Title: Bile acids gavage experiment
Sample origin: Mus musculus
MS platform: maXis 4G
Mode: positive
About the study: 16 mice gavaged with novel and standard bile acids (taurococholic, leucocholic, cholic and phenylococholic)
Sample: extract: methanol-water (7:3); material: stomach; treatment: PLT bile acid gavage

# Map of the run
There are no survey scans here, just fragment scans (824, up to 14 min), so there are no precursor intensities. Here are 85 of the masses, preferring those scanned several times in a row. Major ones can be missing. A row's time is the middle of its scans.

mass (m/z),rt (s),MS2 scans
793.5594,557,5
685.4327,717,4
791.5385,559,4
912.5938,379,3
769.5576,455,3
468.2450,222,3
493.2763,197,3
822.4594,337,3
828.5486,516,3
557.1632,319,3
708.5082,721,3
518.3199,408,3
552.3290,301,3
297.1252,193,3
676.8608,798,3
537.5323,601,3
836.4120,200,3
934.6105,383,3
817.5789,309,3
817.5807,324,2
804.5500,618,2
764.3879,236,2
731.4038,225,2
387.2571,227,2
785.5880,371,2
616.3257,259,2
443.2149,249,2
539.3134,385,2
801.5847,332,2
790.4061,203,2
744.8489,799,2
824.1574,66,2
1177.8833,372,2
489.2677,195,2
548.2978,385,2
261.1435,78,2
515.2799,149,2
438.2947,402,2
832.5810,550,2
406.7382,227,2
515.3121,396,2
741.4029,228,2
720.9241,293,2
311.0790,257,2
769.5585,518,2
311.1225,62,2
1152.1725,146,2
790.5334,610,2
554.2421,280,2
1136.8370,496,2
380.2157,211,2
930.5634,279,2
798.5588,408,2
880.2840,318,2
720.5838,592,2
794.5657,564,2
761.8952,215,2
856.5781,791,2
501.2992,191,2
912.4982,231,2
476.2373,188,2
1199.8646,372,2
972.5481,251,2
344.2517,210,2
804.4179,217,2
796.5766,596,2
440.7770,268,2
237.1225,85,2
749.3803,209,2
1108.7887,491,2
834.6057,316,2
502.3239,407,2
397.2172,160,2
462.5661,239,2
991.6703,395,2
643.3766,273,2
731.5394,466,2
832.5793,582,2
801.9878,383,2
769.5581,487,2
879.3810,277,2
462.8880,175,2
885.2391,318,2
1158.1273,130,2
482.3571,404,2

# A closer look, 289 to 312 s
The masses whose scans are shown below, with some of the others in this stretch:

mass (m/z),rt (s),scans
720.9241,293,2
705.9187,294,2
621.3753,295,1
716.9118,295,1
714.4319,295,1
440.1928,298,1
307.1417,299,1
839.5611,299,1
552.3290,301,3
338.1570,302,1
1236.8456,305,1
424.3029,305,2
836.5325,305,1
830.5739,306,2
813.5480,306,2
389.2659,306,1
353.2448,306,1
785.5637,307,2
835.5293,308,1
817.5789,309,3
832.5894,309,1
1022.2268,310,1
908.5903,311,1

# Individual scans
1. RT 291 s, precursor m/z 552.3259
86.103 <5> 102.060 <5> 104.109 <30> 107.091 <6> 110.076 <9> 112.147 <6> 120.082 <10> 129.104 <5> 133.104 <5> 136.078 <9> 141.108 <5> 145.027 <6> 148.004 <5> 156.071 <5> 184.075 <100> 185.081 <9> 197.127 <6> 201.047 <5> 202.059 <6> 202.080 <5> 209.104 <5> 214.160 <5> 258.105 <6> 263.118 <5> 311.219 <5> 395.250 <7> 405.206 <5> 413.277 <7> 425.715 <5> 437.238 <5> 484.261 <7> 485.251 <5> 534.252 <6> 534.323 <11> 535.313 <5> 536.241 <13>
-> Ion formula probably C26H51NO9P+.

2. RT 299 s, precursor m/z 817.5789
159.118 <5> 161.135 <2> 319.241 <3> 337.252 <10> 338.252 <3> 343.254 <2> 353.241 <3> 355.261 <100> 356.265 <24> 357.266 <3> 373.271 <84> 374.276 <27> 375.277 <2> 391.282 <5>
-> Ion formula C48H81O10+; adduct and structure open. A better scan would help confirm this.

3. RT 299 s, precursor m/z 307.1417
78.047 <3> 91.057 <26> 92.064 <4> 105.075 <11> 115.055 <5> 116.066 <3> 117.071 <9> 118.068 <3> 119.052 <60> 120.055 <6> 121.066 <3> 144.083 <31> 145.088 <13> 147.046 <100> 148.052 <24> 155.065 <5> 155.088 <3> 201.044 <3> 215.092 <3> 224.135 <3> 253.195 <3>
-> Ion formula probably C19H19N2O2+. A better scan would help confirm this. Much of the strong signal is not assigned to this ion.

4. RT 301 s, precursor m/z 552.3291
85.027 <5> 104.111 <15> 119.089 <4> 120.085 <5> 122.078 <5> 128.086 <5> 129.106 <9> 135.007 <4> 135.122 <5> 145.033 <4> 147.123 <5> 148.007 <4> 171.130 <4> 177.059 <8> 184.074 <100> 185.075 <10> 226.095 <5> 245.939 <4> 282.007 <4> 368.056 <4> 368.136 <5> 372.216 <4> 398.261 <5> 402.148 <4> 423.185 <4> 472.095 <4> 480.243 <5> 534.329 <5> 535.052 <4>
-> Tentatively the lipid LPC 18:2;O2 (C26H50NO9P, [M+H]+). A better scan would help confirm this.
Peak assignments:
- m/z 184.074 C5H15NO4P+

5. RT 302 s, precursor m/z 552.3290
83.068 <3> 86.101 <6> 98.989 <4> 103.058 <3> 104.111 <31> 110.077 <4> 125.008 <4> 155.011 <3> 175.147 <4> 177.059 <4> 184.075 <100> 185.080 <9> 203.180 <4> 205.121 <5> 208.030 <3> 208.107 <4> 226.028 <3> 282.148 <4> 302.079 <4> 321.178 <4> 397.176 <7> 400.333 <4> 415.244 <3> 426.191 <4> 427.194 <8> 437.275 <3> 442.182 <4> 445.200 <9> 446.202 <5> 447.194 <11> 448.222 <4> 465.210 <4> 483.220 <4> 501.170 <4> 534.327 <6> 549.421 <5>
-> Tentatively the lipid LPC 18:2;O2 (C26H50NO9P, [M+H]+). A better scan would help confirm this.
Peak assignments:
- m/z 426.191 C17H33NO9P+
- m/z 302.079 C12H17NO6P+
- m/z 203.180 C15H23+
- m/z 184.075 C12H10NO+

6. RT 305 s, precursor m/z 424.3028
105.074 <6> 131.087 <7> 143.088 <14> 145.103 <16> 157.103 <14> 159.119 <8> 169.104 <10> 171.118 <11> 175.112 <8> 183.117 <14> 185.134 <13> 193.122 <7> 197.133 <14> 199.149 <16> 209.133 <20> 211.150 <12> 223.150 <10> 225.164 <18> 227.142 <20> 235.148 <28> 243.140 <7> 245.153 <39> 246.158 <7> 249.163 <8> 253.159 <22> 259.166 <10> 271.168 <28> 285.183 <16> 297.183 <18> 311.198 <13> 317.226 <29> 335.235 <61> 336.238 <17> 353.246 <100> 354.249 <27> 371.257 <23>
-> Ion formula C24H42NO5+; adduct and structure open. A better scan would help confirm this.

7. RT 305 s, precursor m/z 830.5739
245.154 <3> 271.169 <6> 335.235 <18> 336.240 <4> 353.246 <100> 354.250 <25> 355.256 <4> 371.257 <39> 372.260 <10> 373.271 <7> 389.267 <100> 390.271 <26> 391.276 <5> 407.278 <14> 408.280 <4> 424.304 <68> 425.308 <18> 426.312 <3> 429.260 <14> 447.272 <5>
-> Ion formula C48H80NO10+; adduct and structure open. This ion alone may not settle the call.

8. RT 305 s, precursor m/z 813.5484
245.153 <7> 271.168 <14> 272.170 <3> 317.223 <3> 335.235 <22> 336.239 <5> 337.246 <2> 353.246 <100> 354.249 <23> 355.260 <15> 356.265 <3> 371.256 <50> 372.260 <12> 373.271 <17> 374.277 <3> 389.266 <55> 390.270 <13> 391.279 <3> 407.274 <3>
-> Ion formula probably C48H77O10+. This ion alone may not settle the call.

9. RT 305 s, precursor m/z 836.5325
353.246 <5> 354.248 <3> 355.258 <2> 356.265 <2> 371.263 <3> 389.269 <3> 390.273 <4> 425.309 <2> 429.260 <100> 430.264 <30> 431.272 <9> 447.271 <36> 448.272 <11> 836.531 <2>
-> Ion formula probably C48H76NaO10+. The selected precursor is its M+1 isotope peak.

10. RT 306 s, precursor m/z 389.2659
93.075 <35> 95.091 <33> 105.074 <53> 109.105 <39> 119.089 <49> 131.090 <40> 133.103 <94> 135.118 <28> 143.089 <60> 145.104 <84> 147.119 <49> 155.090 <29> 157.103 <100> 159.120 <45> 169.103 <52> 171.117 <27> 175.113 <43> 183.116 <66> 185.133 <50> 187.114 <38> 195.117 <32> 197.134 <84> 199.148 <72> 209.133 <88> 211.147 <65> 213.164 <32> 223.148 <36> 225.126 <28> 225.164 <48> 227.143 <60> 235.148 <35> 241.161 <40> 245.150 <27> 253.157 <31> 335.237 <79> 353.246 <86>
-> Ion formula C24H37O4+; adduct and structure open. A better scan would help confirm this.

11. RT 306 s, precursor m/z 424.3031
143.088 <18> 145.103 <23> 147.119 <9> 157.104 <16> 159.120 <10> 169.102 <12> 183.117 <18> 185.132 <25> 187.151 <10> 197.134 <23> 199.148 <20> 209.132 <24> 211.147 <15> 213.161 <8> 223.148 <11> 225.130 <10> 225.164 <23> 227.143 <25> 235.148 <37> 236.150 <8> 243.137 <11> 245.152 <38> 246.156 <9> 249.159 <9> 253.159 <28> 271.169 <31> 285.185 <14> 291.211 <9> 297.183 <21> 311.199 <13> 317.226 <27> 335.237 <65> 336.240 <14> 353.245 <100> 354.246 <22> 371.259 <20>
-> Ion formula C24H42NO5+; adduct and structure open.

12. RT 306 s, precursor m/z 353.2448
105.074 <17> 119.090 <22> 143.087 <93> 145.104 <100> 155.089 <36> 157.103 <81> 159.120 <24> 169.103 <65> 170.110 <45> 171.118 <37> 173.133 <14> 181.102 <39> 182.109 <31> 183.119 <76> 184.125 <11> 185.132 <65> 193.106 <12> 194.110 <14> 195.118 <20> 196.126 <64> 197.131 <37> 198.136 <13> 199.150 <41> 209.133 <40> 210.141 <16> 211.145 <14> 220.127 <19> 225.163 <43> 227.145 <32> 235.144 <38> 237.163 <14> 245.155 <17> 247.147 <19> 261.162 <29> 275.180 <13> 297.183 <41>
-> Ion formula C24H33O2+; adduct and structure open. A better scan would help confirm this.

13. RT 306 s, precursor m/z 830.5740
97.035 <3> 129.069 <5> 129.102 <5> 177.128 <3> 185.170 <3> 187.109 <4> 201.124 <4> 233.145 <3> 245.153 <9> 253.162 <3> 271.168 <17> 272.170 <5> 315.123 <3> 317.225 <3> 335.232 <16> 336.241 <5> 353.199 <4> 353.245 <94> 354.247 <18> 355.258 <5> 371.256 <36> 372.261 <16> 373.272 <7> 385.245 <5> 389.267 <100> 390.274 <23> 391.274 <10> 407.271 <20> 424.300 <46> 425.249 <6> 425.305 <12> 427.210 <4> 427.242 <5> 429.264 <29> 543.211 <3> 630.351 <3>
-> Ion formula C48H80NO10+; adduct and structure open. This ion alone may not settle the call.

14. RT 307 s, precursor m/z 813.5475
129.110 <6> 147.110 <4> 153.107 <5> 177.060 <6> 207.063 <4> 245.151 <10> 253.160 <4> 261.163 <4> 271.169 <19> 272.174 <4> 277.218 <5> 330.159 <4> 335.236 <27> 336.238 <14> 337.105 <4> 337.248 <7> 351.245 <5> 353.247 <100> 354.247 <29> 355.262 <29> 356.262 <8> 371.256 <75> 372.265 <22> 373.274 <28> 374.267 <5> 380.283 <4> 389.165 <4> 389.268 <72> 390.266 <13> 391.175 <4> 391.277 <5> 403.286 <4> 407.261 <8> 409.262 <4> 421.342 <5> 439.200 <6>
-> Ion formula C48H77O10+; adduct and structure open. Likely class: Steroids and steroid derivatives.
Peak assignments:
- m/z 391.175 C21H27O7+
- m/z 389.268 C24H37O4+
- m/z 373.274 C24H37O3+
- m/z 372.265 C24H36O3+•
- m/z 355.262 C24H35O2+
- m/z 353.247 C24H33O2+
- m/z 335.236 C24H31O+
- m/z 277.218 C18H29O2+
- m/z 271.169 C18H23O2+
- m/z 261.163 C20H21+
- m/z 253.160 C18H21O+

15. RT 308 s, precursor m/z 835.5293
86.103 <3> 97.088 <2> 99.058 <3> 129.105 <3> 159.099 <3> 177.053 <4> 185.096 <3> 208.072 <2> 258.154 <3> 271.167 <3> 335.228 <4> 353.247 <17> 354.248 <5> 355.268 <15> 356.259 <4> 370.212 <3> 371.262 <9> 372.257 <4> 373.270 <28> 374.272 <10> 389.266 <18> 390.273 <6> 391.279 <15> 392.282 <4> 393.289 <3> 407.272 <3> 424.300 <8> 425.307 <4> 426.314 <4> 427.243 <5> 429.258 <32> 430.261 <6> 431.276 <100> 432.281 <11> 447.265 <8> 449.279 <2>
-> Ion formula C48H76NaO10+; adduct and structure open. Likely class: Steroids and steroid derivatives.
Peak assignments:
- m/z 427.243 C33H31+
- m/z 425.307 C28H41O3+
- m/z 389.266 C22H38NaO4+
- m/z 373.270 C22H38NaO3+
Structure candidates for C24H38O5 [2M+Na]+, most likely first:
- 7-Ketodeoxycholic acid, CC(CCC(=O)O)C1CCC2C3C(=O)CC4CC(O)CCC4(C)C3CC(O)C12C: 0.17
- not listed: 0.83

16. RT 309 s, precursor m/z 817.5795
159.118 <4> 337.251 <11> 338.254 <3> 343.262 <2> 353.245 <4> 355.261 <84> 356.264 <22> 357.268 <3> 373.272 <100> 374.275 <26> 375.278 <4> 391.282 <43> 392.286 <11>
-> Ion formula C48H81O10+; adduct and structure open. A better scan would help confirm this.

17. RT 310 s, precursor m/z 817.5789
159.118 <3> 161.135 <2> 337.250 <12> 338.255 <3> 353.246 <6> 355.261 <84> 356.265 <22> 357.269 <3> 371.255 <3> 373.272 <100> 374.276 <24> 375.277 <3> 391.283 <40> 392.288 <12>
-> Ion formula C48H81O10+; adduct and structure open. A better scan would help confirm this.

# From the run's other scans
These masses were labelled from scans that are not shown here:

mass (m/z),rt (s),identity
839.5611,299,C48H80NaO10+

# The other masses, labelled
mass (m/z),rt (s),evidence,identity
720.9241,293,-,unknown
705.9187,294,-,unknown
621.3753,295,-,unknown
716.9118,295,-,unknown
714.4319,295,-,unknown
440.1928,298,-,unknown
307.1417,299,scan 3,tentatively C19H19N2O2+ (the spectrum may be mixed)
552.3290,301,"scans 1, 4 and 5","tentatively LPC 18:2;O2, C26H50NO9P [M+H]+"
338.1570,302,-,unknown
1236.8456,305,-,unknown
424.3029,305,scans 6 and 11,probably C24H42NO5+
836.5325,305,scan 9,perhaps an isotope peak of C48H76NaO10+
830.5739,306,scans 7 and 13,probably C48H80NO10+
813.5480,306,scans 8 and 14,tentatively C48H77O10+
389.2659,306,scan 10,probably C24H37O4+
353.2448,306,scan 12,probably C24H33O2+
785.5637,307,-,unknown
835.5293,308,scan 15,C48H76NaO10+
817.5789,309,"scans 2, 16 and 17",probably C48H81O10+
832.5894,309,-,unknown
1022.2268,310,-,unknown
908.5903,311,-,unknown